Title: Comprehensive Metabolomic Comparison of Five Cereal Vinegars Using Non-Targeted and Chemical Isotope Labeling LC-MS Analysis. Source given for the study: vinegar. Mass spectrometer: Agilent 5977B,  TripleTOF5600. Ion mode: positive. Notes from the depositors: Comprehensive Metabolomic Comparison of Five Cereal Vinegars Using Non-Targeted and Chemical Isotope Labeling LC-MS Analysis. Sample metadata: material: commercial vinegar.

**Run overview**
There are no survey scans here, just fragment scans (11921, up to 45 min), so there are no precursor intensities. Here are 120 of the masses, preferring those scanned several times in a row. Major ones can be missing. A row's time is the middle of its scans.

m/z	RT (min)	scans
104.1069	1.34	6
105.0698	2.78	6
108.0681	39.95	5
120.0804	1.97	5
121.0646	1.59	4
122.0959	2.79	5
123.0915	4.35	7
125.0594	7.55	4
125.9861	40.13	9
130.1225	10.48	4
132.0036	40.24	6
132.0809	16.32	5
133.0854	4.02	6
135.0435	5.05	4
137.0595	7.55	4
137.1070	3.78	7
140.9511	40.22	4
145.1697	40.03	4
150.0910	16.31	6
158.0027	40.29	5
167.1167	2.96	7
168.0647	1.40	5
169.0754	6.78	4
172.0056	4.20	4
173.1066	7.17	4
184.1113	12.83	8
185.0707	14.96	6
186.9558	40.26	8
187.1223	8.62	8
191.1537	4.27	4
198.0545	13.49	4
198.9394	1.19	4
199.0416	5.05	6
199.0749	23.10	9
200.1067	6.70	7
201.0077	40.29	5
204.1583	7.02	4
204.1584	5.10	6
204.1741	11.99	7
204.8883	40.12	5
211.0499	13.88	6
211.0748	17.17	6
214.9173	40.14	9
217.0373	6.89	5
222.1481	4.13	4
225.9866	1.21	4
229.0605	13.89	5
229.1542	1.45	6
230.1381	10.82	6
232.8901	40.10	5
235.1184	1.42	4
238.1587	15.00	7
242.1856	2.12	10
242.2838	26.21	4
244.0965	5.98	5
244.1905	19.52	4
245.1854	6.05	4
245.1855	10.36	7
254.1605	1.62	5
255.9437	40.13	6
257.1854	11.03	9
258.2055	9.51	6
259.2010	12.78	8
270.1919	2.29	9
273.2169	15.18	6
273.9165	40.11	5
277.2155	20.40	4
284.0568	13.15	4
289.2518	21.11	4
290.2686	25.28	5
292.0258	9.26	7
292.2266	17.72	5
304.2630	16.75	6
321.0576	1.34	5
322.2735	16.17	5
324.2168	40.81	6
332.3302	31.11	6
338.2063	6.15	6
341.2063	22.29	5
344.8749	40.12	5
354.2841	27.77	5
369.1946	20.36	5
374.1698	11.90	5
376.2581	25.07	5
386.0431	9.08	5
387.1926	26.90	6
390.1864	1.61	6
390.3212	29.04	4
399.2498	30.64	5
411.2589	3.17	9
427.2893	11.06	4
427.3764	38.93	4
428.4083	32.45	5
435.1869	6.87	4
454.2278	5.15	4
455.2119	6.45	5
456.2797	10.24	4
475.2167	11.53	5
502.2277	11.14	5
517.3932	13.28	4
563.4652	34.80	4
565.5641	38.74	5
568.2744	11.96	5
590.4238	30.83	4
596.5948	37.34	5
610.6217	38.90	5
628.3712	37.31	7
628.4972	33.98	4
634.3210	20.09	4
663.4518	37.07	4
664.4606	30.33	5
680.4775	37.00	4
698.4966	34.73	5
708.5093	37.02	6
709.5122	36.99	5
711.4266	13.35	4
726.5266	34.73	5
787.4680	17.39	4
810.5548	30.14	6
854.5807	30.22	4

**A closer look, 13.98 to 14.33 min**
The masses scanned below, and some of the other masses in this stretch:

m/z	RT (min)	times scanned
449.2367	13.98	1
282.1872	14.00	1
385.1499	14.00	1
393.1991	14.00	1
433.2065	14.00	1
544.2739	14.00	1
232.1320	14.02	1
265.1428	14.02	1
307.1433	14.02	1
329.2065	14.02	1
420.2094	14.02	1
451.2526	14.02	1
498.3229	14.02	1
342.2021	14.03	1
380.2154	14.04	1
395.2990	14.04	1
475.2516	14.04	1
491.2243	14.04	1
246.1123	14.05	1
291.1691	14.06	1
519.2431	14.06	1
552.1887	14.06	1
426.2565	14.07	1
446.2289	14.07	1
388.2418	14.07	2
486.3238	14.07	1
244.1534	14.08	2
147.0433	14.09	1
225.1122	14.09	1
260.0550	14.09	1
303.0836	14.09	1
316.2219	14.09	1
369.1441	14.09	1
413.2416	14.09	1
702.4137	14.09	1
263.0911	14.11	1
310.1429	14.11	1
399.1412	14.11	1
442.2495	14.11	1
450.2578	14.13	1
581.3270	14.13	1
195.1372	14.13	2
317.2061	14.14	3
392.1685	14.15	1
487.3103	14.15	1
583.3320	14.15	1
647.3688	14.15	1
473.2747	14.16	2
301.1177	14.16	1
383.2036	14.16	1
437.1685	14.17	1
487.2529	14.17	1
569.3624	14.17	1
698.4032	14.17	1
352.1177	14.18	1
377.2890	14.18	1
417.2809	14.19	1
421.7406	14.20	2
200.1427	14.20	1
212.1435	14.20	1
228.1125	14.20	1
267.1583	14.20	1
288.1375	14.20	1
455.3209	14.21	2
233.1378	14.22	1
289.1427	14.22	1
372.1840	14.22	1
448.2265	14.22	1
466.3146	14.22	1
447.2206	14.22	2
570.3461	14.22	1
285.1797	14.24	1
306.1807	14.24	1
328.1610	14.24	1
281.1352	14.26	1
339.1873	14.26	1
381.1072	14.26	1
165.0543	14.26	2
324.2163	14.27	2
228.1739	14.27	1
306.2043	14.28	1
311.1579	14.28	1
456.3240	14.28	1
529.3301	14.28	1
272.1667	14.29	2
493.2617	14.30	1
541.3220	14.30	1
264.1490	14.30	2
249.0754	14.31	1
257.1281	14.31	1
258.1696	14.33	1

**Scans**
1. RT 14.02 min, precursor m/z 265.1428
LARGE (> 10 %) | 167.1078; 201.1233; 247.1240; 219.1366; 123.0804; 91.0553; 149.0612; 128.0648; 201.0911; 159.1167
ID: Likely formula C15H20O4 ([M+H]+, ion C15H21O4+).

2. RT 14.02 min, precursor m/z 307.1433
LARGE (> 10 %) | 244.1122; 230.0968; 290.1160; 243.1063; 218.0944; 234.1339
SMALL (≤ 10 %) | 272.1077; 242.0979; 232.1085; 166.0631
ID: Likely formula C19H18N2O2 ([M+H]+, ion C19H19N2O2+). Estimated probability 0.97.
Ranked candidates for C19H18N2O2 [M+H]+: O=C(O)C1Cc2c([nH]c3ccccc23)C(Cc2ccccc2)N1: 0.21; CC1(c2ccccc2)NC(C(=O)O)Cc2c1[nH]c1ccccc21: 0.03; something else: 0.76
Peak formulas, by exact mass: m/z 230.0968 C17H12N+ (loss of C2H7NO2); m/z 242.0979 C18H12N+; m/z 244.1122 C18H14N+ (loss of CH5NO2); m/z 272.1077 C19H14NO+ (loss of H2O + NH3); m/z 290.1160 C19H16NO2+ (loss of NH3)

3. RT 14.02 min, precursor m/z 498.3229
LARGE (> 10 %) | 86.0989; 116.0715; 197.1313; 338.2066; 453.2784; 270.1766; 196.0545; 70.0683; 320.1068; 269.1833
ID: Fragments with one fitting formula: 116.0715 C5H10NO2+.

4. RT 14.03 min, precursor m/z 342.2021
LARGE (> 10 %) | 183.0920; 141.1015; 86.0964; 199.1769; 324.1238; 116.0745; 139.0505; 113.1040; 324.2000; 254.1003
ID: Fragments with one fitting formula: 86.0964 C5H12N+. Possible markers: 86.0964 (leucine or isoleucine immonium).

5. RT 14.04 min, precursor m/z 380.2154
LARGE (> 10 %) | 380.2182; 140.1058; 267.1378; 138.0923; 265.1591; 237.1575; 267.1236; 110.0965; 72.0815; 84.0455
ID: Fragments with one fitting formula: 138.0923 C8H12NO+, 110.0965 C7H12N+, 84.0455 C4H6NO+, 72.0815 C4H10N+. Possible markers: 84.0455 (glutamate or glutamine fragment).

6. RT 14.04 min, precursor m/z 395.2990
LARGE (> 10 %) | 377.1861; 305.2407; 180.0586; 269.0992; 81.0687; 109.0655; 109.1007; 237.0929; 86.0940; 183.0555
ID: Fragments with one fitting formula: 109.1007 C8H13+, 109.0655 C7H9O+.

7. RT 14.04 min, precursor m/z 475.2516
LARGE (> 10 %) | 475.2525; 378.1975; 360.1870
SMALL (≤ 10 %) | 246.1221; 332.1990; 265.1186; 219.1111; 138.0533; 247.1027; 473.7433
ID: Likely formula C22H36N4O6 ([M+Na]+, ion C22H36N4NaO6+). Estimated probability 0.95.
Peak formulas, by exact mass: m/z 138.0533 C5H9NNaO2+; m/z 219.1111 C10H16N2NaO2+; m/z 246.1221 C11H17N3NaO2+; m/z 378.1975 C17H29N3NaO5+ (loss of C5H7NO); m/z 475.2525 precursor

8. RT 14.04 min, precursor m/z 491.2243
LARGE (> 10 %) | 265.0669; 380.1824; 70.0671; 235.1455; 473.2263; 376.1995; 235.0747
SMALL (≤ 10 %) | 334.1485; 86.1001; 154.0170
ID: Elutes with scan 7, and together they fit one molecule, C22H36N4O6, as [M+Na]+ there and [M+K]+ here. That would make the ion C22H36KN4O6+.
Peak formulas, by exact mass: m/z 376.1995 C18H31KN3O3+

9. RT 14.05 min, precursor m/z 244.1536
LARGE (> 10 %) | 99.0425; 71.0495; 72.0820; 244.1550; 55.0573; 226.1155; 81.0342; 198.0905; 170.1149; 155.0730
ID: Best ion formula, uncertain: C12H22NO4+. This scan alone may not settle the call.

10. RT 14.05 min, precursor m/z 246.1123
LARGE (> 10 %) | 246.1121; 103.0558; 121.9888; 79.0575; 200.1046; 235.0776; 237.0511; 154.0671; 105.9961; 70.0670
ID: Best ion formula, uncertain: C14H16NO3+. Much of the strong signal is not assigned to this ion.

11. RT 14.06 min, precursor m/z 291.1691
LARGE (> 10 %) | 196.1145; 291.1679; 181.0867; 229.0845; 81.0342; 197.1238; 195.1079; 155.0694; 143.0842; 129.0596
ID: Fragments with one fitting formula: 81.0342 C5H5O+.

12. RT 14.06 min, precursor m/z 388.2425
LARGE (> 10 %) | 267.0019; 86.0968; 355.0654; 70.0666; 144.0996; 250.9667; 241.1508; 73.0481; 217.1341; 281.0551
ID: Fragments with one fitting formula: 86.0968 C5H12N+. Possible markers: 86.0968 (leucine or isoleucine immonium).

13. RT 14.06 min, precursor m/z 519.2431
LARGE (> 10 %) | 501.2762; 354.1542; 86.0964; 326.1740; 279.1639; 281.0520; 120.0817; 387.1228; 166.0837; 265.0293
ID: Best ion formula, uncertain: C25H35N4O8+. Estimated probability 0.55.
Peak formulas, by exact mass: m/z 86.0964 C5H12N+; m/z 120.0817 C8H10N+; m/z 279.1639 C19H21NO+•; m/z 281.0520 C10H9N4O6+; m/z 354.1542 C17H24NO7+; m/z 387.1228 C22H17N3O4+•

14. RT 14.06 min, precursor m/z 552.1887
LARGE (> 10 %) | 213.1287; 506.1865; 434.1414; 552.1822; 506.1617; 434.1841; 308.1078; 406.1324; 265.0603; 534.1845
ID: Neutral losses: CH2O2 to 506.1865, C6H10O4 to 406.1324. Tentative formulas, best first: C26H34NO10S+, score 0.23.

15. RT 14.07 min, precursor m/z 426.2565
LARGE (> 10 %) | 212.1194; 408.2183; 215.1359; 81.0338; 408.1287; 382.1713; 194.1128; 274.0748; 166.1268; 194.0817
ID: Unassigned.

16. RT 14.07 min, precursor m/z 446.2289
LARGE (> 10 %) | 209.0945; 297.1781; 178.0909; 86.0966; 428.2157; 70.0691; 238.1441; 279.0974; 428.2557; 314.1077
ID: Fragments with one fitting formula: 86.0966 C5H12N+. Possible markers: 86.0966 (leucine or isoleucine immonium). Tentative formulas, best first: C19H38NNaO7P+, score 0.45.

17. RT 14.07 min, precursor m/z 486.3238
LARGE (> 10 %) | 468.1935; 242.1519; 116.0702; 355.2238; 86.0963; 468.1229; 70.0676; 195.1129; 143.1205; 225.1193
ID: Fragments with one fitting formula: 116.0702 C5H10NO2+, 86.0963 C5H12N+. Possible markers: 86.0963 (leucine or isoleucine immonium).

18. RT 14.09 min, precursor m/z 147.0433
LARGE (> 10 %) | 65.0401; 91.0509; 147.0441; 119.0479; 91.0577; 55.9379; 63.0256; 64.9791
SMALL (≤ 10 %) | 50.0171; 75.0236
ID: Composition C9H7O2+; not identified further. Another ion of the same compound would help confirm this.

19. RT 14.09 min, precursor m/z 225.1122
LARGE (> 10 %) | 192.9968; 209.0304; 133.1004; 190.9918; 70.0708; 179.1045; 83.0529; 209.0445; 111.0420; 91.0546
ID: Fragments with one fitting formula: 91.0546 C7H7+. Possible markers: 91.0546 (benzyl or tropylium).

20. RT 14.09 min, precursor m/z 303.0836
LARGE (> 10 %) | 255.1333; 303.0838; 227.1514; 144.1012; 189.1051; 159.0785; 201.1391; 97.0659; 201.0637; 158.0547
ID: Best ion formula, uncertain: C14H16NaO6+. Another ion of the same compound would help confirm this. Much of the strong signal is not assigned to this ion.

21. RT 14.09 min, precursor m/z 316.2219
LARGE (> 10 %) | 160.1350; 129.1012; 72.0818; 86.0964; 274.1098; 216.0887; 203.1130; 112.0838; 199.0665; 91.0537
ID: Likely formula C15H29N3O4 ([M+H]+, ion C15H30N3O4+). This scan alone may not settle the call. Estimated probability 0.87.
Peak formulas, by exact mass: m/z 72.0818 C4H10N+; m/z 86.0964 C5H12N+; m/z 91.0537 C7H7+; m/z 129.1012 C6H13N2O+

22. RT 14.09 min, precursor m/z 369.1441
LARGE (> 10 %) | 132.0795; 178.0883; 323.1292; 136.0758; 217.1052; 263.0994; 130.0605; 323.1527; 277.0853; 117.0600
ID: Composition C20H21N2O5+; not identified further. This scan alone may not settle the call.

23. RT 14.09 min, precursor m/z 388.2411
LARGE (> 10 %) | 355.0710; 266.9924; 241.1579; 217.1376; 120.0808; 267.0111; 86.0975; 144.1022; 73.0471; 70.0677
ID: Fragments with one fitting formula: 120.0808 C8H10N+, 86.0975 C5H12N+. Possible markers: 120.0808 (phenylalanine immonium), 86.0975 (leucine or isoleucine immonium).

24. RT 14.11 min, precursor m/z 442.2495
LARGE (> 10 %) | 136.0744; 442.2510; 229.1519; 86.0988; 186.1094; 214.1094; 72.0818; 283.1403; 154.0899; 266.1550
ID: Fragments with one fitting formula: 72.0818 C4H10N+.

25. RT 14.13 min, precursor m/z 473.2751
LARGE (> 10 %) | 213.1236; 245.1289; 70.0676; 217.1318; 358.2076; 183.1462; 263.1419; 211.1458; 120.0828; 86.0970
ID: Likely formula C25H36N4O5 ([M+H]+, ion C25H37N4O5+). Estimated probability 0.74.
Peak formulas, by exact mass: m/z 86.0970 C5H12N+; m/z 213.1236 C10H17N2O3+; m/z 245.1289 C14H17N2O2+

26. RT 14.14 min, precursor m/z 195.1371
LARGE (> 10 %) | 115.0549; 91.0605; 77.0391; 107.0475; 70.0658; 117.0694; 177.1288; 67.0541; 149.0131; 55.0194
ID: Fragments with one fitting formula: 77.0391 C6H5+, 67.0541 C5H7+.

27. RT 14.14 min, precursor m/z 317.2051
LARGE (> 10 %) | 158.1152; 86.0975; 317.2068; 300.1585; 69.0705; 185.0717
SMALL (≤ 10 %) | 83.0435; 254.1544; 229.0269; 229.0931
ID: Best ion formula, uncertain: C15H29N2O5+. This scan alone may not settle the call.

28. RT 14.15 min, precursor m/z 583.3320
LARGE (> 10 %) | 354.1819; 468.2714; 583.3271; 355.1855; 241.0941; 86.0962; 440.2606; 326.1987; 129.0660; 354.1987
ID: Fragments with one fitting formula: 86.0962 C5H12N+. Possible markers: 86.0962 (leucine or isoleucine immonium).

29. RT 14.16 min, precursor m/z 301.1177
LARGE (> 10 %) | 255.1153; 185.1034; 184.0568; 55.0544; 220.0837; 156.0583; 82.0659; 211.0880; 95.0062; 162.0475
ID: Fragments with one fitting formula: 82.0659 C5H8N+, 55.0544 C4H7+.

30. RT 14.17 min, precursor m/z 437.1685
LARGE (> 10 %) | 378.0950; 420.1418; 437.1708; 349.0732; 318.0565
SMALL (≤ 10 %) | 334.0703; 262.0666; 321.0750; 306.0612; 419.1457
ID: Neutral losses: NH3 to 420.1418, C3H9N to 378.0950.

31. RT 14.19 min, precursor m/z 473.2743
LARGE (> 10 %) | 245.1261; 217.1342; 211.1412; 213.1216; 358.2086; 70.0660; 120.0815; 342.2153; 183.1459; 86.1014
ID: Fragments with one fitting formula: 120.0815 C8H10N+, 70.0660 C4H8N+. Possible markers: 120.0815 (phenylalanine immonium), 70.0660 (proline immonium).

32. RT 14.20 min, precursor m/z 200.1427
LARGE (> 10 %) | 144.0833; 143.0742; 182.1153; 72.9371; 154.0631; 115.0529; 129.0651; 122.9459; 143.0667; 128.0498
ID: Composition C14H18N+; not identified further. This scan alone may not settle the call. Much of the strong signal is not assigned to this ion.

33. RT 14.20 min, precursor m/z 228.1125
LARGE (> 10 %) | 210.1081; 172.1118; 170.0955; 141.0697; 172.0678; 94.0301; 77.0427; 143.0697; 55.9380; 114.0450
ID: Fragments with one fitting formula: 172.1118 C12H14N+, 141.0697 C11H9+.

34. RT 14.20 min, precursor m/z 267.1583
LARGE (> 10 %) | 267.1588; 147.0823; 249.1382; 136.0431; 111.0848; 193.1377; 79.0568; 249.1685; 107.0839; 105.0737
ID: Best ion formula, uncertain: C15H23O4+. Much of the strong signal is not assigned to this ion.

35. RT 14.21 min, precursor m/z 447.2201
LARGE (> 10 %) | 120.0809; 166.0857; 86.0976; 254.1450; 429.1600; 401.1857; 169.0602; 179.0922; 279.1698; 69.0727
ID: Best ion formula, uncertain: C22H31N4O6+. Estimated probability 0.76.
Peak formulas, by exact mass: m/z 86.0976 C5H12N+; m/z 120.0809 C8H10N+; m/z 166.0857 C9H12NO2+; m/z 169.0602 C7H9N2O3+; m/z 279.1698 C15H23N2O3+

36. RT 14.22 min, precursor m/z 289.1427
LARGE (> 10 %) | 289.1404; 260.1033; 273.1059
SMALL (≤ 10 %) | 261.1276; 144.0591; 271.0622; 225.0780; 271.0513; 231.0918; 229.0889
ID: Not annotated.

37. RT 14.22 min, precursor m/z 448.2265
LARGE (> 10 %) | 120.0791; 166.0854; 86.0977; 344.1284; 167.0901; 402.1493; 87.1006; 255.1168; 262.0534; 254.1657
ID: Best ion formula, uncertain: C22H31N4O6+. What was isolated is the M+1 isotope of that ion. Estimated probability 0.73.

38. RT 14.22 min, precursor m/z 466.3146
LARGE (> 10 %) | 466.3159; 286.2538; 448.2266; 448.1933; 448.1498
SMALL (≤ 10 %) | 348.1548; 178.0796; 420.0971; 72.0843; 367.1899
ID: Best ion formula, uncertain: C26H44NO6+.

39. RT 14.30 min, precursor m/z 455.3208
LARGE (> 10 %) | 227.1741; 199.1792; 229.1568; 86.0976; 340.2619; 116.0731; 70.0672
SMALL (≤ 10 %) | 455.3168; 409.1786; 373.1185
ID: Likely formula C23H42N4O5 ([M+H]+, ion C23H43N4O5+). Estimated probability 0.98.
Peak formulas, by exact mass: m/z 86.0976 C5H12N+; m/z 199.1792 C11H23N2O+; m/z 227.1741 C12H23N2O2+; m/z 229.1568 C14H19N3+•

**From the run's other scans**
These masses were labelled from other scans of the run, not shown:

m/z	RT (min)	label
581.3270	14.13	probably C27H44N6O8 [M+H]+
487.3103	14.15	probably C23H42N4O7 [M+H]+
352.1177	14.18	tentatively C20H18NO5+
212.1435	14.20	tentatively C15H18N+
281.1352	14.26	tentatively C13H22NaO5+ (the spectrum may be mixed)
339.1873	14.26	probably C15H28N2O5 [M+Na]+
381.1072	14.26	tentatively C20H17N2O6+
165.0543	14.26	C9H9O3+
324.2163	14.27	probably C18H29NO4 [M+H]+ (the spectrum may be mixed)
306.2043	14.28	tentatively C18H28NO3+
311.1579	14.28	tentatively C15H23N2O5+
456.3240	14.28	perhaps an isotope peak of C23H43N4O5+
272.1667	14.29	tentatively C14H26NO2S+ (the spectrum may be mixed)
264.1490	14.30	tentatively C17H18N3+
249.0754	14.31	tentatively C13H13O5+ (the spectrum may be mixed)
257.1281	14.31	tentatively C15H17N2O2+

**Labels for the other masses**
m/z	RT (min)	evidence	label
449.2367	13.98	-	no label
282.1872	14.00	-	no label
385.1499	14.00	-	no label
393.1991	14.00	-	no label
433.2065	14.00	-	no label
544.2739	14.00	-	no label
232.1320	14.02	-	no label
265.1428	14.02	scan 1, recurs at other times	probably C15H20O4 [M+H]+ (perhaps background, or a peak's tail)
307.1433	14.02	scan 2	probably C19H18N2O2 [M+H]+
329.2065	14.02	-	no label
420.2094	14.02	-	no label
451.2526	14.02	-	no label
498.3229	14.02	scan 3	no label
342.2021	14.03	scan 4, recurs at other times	no label (perhaps background, or a peak's tail)
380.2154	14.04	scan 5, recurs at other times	no label (perhaps background, or a peak's tail)
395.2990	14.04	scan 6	no label
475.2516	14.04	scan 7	probably C22H36N4O6 [M+Na]+
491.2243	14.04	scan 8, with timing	probably [M+K]+ of the molecule that gives 475.2516 (C22H36N4O6)
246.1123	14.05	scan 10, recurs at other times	tentatively C14H16NO3+ (the spectrum may be mixed) (perhaps background, or a peak's tail)
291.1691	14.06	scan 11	no label
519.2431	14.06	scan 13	tentatively C25H35N4O8+
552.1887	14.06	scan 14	no label
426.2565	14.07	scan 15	no label
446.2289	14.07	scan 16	no label
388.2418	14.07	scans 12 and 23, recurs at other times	no label (perhaps background, or a peak's tail)
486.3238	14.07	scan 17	no label
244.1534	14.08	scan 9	tentatively C12H22NO4+
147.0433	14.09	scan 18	probably C9H7O2+
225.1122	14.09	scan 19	no label
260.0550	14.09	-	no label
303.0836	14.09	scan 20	tentatively C14H16NaO6+ (the spectrum may be mixed)
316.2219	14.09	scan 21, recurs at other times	probably C15H29N3O4 [M+H]+ (perhaps background, or a peak's tail)
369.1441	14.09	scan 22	probably C20H21N2O5+
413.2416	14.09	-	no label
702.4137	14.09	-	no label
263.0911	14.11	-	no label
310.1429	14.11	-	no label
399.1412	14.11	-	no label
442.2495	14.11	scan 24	no label
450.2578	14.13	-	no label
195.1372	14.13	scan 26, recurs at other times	no label (perhaps background, or a peak's tail)
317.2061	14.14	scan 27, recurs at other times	tentatively C15H29N2O5+ (perhaps background, or a peak's tail)
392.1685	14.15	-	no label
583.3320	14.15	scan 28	no label
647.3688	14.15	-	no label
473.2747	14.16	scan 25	probably C25H36N4O5 [M+H]+
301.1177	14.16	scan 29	no label
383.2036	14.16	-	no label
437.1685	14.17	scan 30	no label
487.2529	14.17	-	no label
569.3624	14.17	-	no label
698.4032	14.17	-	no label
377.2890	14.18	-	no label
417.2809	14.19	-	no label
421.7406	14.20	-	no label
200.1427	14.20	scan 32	probably C14H18N+ (the spectrum may be mixed)
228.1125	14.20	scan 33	no label
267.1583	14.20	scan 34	tentatively C15H23O4+ (the spectrum may be mixed)
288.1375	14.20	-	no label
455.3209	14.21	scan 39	probably C23H42N4O5 [M+H]+
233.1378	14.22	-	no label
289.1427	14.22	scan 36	no label
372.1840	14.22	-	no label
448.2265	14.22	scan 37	perhaps an isotope peak of C22H31N4O6+
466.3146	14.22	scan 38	tentatively C26H44NO6+
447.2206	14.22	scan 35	tentatively C22H31N4O6+
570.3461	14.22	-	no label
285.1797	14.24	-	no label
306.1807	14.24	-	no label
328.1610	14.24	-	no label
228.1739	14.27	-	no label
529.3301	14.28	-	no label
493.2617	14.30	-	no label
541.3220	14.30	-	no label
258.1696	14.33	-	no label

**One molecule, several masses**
- At 14.04 min, 2 masses probably come from one molecule, C22H36N4O6: 475.2516 [M+Na]+ and 491.2243 [M+K]+.